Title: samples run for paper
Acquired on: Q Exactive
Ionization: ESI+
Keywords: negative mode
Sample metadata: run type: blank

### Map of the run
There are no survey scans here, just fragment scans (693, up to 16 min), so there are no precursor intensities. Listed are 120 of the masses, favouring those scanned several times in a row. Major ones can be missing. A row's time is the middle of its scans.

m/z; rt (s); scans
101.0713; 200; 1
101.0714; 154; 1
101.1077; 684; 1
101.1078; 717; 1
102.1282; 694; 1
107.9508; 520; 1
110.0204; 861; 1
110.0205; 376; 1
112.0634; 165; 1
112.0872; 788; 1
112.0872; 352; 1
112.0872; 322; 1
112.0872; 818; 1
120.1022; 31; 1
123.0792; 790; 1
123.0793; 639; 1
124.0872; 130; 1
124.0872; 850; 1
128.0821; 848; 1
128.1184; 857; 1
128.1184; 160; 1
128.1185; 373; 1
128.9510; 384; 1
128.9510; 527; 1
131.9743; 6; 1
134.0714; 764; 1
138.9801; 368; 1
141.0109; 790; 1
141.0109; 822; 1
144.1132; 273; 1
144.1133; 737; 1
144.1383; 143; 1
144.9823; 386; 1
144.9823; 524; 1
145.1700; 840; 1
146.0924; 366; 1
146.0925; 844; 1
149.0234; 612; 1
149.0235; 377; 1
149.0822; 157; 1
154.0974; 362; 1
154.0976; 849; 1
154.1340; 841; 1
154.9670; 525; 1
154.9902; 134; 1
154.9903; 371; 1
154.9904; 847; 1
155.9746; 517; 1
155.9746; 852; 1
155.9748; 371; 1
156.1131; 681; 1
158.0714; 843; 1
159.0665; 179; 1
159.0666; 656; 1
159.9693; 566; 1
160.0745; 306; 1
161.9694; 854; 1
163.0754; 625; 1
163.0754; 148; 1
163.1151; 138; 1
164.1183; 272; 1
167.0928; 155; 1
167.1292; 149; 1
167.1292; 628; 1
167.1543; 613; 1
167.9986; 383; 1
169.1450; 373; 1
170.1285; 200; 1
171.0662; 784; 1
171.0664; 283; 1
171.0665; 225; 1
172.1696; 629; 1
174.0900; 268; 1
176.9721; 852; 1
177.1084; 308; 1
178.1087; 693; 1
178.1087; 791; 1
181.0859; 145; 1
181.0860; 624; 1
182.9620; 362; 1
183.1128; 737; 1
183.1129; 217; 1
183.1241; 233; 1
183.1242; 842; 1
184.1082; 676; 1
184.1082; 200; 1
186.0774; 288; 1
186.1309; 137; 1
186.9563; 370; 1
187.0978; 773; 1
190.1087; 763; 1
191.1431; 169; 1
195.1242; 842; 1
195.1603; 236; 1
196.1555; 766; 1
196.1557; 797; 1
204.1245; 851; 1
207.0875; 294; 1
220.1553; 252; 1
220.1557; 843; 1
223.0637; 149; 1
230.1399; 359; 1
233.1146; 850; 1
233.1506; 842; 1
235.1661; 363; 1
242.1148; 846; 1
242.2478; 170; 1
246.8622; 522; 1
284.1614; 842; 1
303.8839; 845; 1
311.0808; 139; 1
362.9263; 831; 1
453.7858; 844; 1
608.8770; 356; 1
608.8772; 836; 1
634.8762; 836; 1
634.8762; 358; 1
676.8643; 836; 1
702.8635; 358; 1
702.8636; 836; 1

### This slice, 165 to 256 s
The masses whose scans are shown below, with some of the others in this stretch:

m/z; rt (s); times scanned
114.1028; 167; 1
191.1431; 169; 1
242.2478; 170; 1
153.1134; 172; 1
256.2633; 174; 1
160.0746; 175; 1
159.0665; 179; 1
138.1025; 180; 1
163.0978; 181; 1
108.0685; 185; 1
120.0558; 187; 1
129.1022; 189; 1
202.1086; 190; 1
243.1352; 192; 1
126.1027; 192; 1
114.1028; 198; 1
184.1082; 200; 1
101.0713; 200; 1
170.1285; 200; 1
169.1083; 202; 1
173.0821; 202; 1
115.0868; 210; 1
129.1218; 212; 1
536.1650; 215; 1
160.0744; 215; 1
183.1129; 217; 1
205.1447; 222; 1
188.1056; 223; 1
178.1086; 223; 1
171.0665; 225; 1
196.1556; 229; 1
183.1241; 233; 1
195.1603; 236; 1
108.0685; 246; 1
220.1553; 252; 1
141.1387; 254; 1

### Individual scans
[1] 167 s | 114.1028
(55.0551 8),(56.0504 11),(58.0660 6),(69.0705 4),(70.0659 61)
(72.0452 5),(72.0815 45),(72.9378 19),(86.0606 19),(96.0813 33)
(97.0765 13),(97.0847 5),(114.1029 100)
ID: The ion is C5H12N3+. (p = 1.00).
Annotated peaks: 55.0551 C4H7+ | 56.0504 C3H6N+ | 58.0660 C3H8N+ | 70.0659 C4H8N+ | 72.0815 C4H10N+ | 97.0765 C5H9N2+ | 114.1029 C5H12N3+ precursor

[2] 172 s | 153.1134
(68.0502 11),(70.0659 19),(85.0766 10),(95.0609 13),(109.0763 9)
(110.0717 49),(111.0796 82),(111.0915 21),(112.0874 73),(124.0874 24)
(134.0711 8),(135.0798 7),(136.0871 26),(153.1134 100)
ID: The ion is C7H13N4+. (p = 1.00).
Annotated peaks: 68.0502 C4H6N+ | 70.0659 C4H8N+ | 85.0766 C4H9N2+ | 95.0609 C5H7N2+ | 109.0763 C6H9N2+ | 110.0717 C5H8N3+ | 111.0915 C6H11N2+ | 112.0874 C5H10N3+ | 124.0874 C6H10N3+ | 136.0871 C7H10N3+ | 153.1134 C7H13N4+ precursor

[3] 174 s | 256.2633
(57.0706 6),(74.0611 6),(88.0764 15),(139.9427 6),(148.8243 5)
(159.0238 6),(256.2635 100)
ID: C16H34NO+; most likely C16H33NO as [M+H]+. No structure assigned. (p = 0.91).
Annotated peaks: 57.0706 C4H9+ | 74.0611 C3H8NO+ | 88.0764 C4H10NO+ | 256.2635 C16H34NO+ precursor
Structure candidates for C16H33NO [M+H]+, most likely first: 4-Dodecylmorpholine, CCCCCCCCCCCCN1CCOCC1 0.18 | Palmitamide, CCCCCCCCCCCCCCCC(N)=O 0.11 | something else 0.71

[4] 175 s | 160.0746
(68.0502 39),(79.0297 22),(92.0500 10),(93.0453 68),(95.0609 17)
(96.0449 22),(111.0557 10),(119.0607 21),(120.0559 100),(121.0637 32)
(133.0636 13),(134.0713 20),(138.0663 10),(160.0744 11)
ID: Neutral losses: HCN to 133.0636. Formula: undetermined. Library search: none.

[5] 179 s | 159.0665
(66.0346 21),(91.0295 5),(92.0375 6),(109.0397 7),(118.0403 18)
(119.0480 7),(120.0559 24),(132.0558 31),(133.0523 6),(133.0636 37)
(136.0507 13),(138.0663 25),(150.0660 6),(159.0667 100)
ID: The ion is C8H7N4+. (p = 0.93).
Annotated peaks: 66.0346 C4H4N+ | 91.0295 C5H3N2+ | 118.0403 C6H4N3+ | 120.0559 C6H6N3+ | 132.0558 C7H6N3+ | 133.0523 C6H5N4+ | 159.0667 C8H7N4+ precursor

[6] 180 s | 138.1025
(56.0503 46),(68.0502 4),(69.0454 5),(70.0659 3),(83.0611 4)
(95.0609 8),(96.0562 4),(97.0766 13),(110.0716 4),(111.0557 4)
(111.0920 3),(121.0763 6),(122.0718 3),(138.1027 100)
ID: The ion is C7H12N3+. (p = 1.00).
Annotated peaks: 56.0503 C3H6N+ | 68.0502 C4H6N+ | 69.0454 C3H5N2+ | 70.0659 C4H8N+ | 83.0611 C4H7N2+ | 95.0609 C5H7N2+ | 96.0562 C4H6N3+ | 97.0766 C5H9N2+ | 110.0716 C5H8N3+ | 111.0920 C6H11N2+ | 121.0763 C7H9N2+ | 122.0718 C6H8N3+ | 138.1027 C7H12N3+ precursor

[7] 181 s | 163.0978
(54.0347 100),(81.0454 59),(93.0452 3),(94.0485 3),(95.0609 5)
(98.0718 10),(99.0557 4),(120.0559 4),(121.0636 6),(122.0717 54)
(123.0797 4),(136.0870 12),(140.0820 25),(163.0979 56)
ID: The ion is C8H11N4+. (p = 1.00).
Annotated peaks: 54.0347 C3H4N+ | 81.0454 C4H5N2+ | 95.0609 C5H7N2+ | 98.0718 C4H8N3+ | 122.0717 C6H8N3+ | 136.0870 C7H10N3+ | 163.0979 C8H11N4+ precursor

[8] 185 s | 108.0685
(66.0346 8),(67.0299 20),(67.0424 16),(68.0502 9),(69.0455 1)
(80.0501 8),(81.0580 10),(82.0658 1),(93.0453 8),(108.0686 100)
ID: Neutral losses: HCN to 81.0580. Small ions: 67.0299 C3H3N2+. Formula: undetermined. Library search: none.

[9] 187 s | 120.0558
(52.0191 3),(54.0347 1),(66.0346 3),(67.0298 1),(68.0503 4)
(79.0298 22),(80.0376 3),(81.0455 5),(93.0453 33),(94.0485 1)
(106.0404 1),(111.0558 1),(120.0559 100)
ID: The ion is C6H6N3+. (p = 1.00).
Annotated peaks: 52.0191 C3H2N+ | 66.0346 C4H4N+ | 79.0298 C4H3N2+ | 81.0455 C4H5N2+ | 93.0453 C5H5N2+ | 106.0404 C5H4N3+ | 120.0559 C6H6N3+ precursor

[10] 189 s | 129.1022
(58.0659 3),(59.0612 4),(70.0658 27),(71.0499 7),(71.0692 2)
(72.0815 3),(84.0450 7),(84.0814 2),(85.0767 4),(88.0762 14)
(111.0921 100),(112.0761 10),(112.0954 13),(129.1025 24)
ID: C6H13N2O+; most likely C6H12N2O as [M+H]+. No structure assigned. (p = 0.94).
Annotated peaks: 59.0612 C2H7N2+ | 70.0658 C4H8N+ | 71.0499 C4H7O+ | 84.0450 C4H6NO+ | 88.0762 C4H10NO+ | 111.0921 C6H11N2+ | 112.0761 C6H10NO+ | 129.1025 C6H13N2O+ precursor

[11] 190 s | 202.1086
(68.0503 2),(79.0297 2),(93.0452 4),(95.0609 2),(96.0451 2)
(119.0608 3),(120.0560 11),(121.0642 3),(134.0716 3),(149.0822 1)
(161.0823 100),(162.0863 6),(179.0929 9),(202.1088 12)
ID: The ion is C10H12N5+. (p = 1.00).
Annotated peaks: 120.0560 C6H6N3+ | 161.0823 C8H9N4+ | 202.1088 C10H12N5+ precursor

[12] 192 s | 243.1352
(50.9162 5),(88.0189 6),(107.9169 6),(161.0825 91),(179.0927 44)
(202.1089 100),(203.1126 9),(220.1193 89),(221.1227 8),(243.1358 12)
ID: The ion is C12H15N6+. Another ion of the same compound would help confirm this. (p = 0.98).
Annotated peaks: 161.0825 C8H9N4+ | 202.1089 C10H12N5+ | 243.1358 C12H15N6+ precursor

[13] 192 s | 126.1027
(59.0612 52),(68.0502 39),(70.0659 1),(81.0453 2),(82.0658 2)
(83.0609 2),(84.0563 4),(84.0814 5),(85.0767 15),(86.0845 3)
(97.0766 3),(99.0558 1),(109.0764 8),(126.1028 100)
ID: C6H12N3+; most likely C6H11N3 as [M+H]+. No structure assigned. (p = 0.97).
Annotated peaks: 59.0612 C2H7N2+ | 68.0502 C4H6N+ | 82.0658 C5H8N+ | 83.0609 C4H7N2+ | 84.0563 C3H6N3+ | 84.0814 C5H10N+ | 85.0767 C4H9N2+ | 97.0766 C5H9N2+ | 109.0764 C6H9N2+ | 126.1028 C6H12N3+ precursor

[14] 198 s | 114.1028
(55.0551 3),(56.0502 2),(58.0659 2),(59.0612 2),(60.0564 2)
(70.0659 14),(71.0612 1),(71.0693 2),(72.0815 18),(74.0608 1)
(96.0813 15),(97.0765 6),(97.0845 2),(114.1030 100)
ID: The ion is C5H12N3+. (p = 1.00).
Annotated peaks: 55.0551 C4H7+ | 56.0502 C3H6N+ | 58.0659 C3H8N+ | 59.0612 C2H7N2+ | 70.0659 C4H8N+ | 71.0612 C3H7N2+ | 72.0815 C4H10N+ | 97.0765 C5H9N2+ | 114.1030 C5H12N3+ precursor

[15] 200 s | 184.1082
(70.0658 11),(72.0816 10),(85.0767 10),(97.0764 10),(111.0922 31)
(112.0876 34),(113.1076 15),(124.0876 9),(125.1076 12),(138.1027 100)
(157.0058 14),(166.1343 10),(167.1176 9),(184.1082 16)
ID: C8H14N3O2+; most likely C8H13N3O2 as [M+H]+. No structure assigned. (p = 0.85).
Annotated peaks: 70.0658 C4H8N+ | 72.0816 C4H10N+ | 85.0767 C4H9N2+ | 97.0764 C5H9N2+ | 111.0922 C6H11N2+ | 112.0876 C5H10N3+ | 113.1076 C6H13N2+ | 124.0876 C6H10N3+ | 125.1076 C7H13N2+ | 138.1027 C7H12N3+ | 184.1082 C8H14N3O2+ precursor
Structure candidates for C8H13N3O2 [M+H]+, most likely first: 2-[2-(1H-imidazol-5-yl)ethylamino]propanoic acid, CC(NCCc1cnc[nH]1)C(=O)O 0.15 | 2-(dimethylamino)-3-(1H-imidazol-5-yl)propanoic acid, CN(C)C(Cc1cnc[nH]1)C(=O)O 0.03 | 2-(ethylamino)-3-(1H-imidazol-5-yl)propanoic acid, CCNC(Cc1cnc[nH]1)C(=O)O 0.03 | something else 0.79

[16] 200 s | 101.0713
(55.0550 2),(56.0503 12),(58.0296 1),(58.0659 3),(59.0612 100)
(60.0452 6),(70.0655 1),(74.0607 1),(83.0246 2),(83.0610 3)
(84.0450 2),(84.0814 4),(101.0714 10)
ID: C4H9N2O+; most likely C4H8N2O as [M+H]+. No structure assigned. (p = 0.80).
Annotated peaks: 56.0503 C3H6N+ | 59.0612 C2H7N2+ | 60.0452 C2H6NO+ | 101.0714 C4H9N2O+ precursor
Structure candidates for C4H8N2O [M+H]+, most likely first: N-(1-aminoethylidene)acetamide, CC(=O)N=C(C)N 0.10 | N-(methyliminomethyl)acetamide, CN=CNC(C)=O 0.05 | something else 0.85

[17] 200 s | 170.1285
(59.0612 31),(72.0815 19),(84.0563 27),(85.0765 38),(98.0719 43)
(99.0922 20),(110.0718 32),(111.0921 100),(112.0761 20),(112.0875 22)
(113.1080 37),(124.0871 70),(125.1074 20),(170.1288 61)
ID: Best ion formula, uncertain: C8H16N3O+. (p = 0.66).
Annotated peaks: 59.0612 C2H7N2+ | 72.0815 C4H10N+ | 84.0563 C3H6N3+ | 85.0765 C4H9N2+ | 98.0719 C4H8N3+ | 99.0922 C5H11N2+ | 110.0718 C5H8N3+ | 111.0921 C6H11N2+ | 112.0761 C6H10NO+ | 112.0875 C5H10N3+ | 113.1080 C6H13N2+ | 124.0871 C6H10N3+ | 125.1074 C7H13N2+ | 170.1288 C8H16N3O+ precursor

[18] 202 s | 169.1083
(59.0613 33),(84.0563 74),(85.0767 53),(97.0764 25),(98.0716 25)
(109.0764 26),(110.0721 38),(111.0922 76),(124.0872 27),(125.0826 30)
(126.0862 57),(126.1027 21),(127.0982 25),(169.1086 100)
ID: The ion is C7H13N4O+. (p = 0.98).
Annotated peaks: 59.0613 C2H7N2+ | 84.0563 C3H6N3+ | 85.0767 C4H9N2+ | 97.0764 C5H9N2+ | 98.0716 C4H8N3+ | 109.0764 C6H9N2+ | 110.0721 C5H8N3+ | 111.0922 C6H11N2+ | 124.0872 C6H10N3+ | 125.0826 C5H9N4+ | 126.1027 C6H12N3+ | 127.0982 C5H11N4+ | 169.1086 C7H13N4O+ precursor

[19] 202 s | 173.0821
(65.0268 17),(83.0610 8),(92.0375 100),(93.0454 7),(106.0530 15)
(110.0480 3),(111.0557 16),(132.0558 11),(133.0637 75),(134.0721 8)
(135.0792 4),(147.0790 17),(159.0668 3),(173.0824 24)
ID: Ranked ion formulas (unconfirmed): C9H9N4+ 0.67. If right, neutral C9H8N4, [M+H]+. Under C9H9N4+: fragment formulas: 134.0721 C7H8N3+, 132.0558 C7H6N3+, 93.0454 C5H5N2+. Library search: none.

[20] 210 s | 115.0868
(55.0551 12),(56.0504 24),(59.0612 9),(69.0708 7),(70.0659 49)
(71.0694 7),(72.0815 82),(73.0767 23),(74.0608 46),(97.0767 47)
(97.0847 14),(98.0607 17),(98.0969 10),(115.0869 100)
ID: The ion is C5H11N2O+. (p = 1.00).
Annotated peaks: 55.0551 C4H7+ | 56.0504 C3H6N+ | 59.0612 C2H7N2+ | 70.0659 C4H8N+ | 72.0815 C4H10N+ | 73.0767 C3H9N2+ | 74.0608 C3H8NO+ | 97.0767 C5H9N2+ | 98.0607 C5H8NO+ | 115.0869 C5H11N2O+ precursor

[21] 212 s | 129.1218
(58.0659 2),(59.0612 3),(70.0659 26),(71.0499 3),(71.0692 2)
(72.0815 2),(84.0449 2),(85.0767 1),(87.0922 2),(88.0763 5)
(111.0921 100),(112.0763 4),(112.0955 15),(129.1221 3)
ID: Formula: undetermined. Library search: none.

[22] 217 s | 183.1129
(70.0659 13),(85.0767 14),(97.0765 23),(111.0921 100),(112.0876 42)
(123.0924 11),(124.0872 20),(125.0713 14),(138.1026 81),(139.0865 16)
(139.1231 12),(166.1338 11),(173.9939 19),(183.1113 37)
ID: C9H15N2O2+; most likely C9H14N2O2 as [M+H]+. No structure assigned. (p = 0.81).
Annotated peaks: 70.0659 C4H8N+ | 85.0767 C4H9N2+ | 97.0765 C5H9N2+ | 111.0921 C6H11N2+ | 123.0924 C7H11N2+ | 125.0713 C6H9N2O+ | 139.0865 C7H11N2O+ | 139.1231 C8H15N2+

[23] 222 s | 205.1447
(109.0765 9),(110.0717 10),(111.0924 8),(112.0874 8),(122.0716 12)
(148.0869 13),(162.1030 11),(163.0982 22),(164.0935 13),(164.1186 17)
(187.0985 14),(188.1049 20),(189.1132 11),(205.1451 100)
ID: Best ion formula, uncertain: C11H17N4+. Another ion of the same compound would help confirm this. (p = 0.60).
Annotated peaks: 109.0765 C6H9N2+ | 110.0717 C5H8N3+ | 111.0924 C6H11N2+ | 112.0874 C5H10N3+ | 122.0716 C6H8N3+ | 148.0869 C8H10N3+ | 162.1030 C9H12N3+ | 163.0982 C8H11N4+ | 164.1186 C9H14N3+ | 189.1132 C10H13N4+ | 205.1451 C11H17N4+ precursor

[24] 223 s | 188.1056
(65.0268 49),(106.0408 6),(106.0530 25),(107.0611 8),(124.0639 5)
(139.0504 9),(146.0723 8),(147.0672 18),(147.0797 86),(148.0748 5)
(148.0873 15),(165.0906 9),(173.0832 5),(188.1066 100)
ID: Ranked ion formulas (unconfirmed): C12H14NO+ 0.46. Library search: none.

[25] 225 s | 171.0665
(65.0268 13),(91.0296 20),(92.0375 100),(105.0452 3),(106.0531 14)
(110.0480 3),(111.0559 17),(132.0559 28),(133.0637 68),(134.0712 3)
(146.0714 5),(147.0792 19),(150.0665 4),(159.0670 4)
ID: Best ion formula, uncertain: C7H8N4Na+. Another ion of the same compound would help confirm this. (p = 0.66).
Annotated peaks: 91.0296 C5H3N2+ | 132.0559 C7H6N3+

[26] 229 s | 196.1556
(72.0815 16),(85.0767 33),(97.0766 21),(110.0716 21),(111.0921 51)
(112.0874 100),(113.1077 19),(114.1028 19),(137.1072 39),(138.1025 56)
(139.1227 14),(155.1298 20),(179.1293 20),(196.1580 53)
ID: Best ion formula, uncertain: C9H18N5+. (p = 0.73).
Annotated peaks: 72.0815 C4H10N+ | 85.0767 C4H9N2+ | 97.0766 C5H9N2+ | 110.0716 C5H8N3+ | 111.0921 C6H11N2+ | 112.0874 C5H10N3+ | 113.1077 C6H13N2+ | 114.1028 C5H12N3+ | 137.1072 C8H13N2+ | 138.1025 C7H12N3+ | 139.1227 C8H15N2+ | 155.1298 C7H15N4+ | 179.1293 C9H15N4+ | 196.1580 C9H18N5+ precursor

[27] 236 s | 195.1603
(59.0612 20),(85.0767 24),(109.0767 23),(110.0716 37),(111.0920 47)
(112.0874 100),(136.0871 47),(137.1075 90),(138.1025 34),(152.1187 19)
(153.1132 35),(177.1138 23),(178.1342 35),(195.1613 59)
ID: Best ion formula, uncertain: C10H19N4+. (p = 0.65).
Annotated peaks: 59.0612 C2H7N2+ | 85.0767 C4H9N2+ | 109.0767 C6H9N2+ | 110.0716 C5H8N3+ | 111.0920 C6H11N2+ | 112.0874 C5H10N3+ | 136.0871 C7H10N3+ | 137.1075 C8H13N2+ | 138.1025 C7H12N3+ | 152.1187 C8H14N3+ | 153.1132 C7H13N4+ | 178.1342 C10H16N3+ | 195.1613 C10H19N4+ precursor

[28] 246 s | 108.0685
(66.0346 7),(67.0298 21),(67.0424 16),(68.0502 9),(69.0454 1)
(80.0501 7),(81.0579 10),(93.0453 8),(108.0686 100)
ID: Neutral losses: HCN to 81.0579. Small ions: 67.0298 C3H3N2+. Formula: undetermined. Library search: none.

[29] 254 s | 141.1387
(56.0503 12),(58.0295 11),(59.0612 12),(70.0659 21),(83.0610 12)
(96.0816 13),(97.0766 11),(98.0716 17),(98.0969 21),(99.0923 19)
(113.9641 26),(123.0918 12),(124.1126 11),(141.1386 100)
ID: C8H17N2+; most likely C8H16N2 as [M+H]+. No structure assigned. (p = 0.80).
Annotated peaks: 56.0503 C3H6N+ | 59.0612 C2H7N2+ | 70.0659 C4H8N+ | 83.0610 C4H7N2+ | 96.0816 C6H10N+ | 97.0766 C5H9N2+ | 98.0969 C6H12N+ | 99.0923 C5H11N2+ | 124.1126 C8H14N+ | 141.1386 C8H17N2+ precursor

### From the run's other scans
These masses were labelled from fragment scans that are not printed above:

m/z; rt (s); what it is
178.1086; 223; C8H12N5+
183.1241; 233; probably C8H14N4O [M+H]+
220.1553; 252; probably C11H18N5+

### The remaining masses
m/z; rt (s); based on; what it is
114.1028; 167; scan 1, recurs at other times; C5H12N3+ (perhaps background, or a peak's tail)
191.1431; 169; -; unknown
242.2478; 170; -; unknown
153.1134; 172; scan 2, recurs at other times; C7H13N4+ (perhaps background, or a peak's tail)
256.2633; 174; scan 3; probably C16H33NO [M+H]+
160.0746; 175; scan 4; unknown
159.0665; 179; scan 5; C8H7N4+
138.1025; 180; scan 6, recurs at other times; C7H12N3+ (perhaps background, or a peak's tail)
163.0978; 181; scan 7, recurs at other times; C8H11N4+ (perhaps background, or a peak's tail)
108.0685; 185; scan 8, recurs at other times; unknown (perhaps background, or a peak's tail)
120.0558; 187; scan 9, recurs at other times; C6H6N3+ (perhaps background, or a peak's tail)
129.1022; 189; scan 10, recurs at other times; probably C6H12N2O [M+H]+ (perhaps background, or a peak's tail)
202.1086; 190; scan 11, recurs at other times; C10H12N5+ (perhaps background, or a peak's tail)
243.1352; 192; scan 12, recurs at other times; probably C12H15N6+ (perhaps background, or a peak's tail)
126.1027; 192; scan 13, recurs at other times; probably C6H11N3 [M+H]+ (perhaps background, or a peak's tail)
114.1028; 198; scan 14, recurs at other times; C5H12N3+ (perhaps background, or a peak's tail)
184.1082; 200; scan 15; probably C8H13N3O2 [M+H]+
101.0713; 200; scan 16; probably C4H8N2O [M+H]+
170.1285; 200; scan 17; tentatively C8H16N3O+
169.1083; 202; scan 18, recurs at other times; C7H13N4O+ (perhaps background, or a peak's tail)
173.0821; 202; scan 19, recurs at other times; unknown (perhaps background, or a peak's tail)
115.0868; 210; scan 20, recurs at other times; C5H11N2O+ (perhaps background, or a peak's tail)
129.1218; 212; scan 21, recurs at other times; unknown (perhaps background, or a peak's tail)
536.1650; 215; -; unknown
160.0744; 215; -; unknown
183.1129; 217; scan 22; probably C9H14N2O2 [M+H]+
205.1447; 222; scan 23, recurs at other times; tentatively C11H17N4+ (perhaps background, or a peak's tail)
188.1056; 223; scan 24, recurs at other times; unknown (perhaps background, or a peak's tail)
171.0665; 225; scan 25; tentatively C7H8N4Na+
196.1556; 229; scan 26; tentatively C9H18N5+
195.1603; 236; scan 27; tentatively C10H19N4+
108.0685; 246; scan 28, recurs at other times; unknown (perhaps background, or a peak's tail)
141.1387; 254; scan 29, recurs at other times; probably C8H16N2 [M+H]+ (perhaps background, or a peak's tail)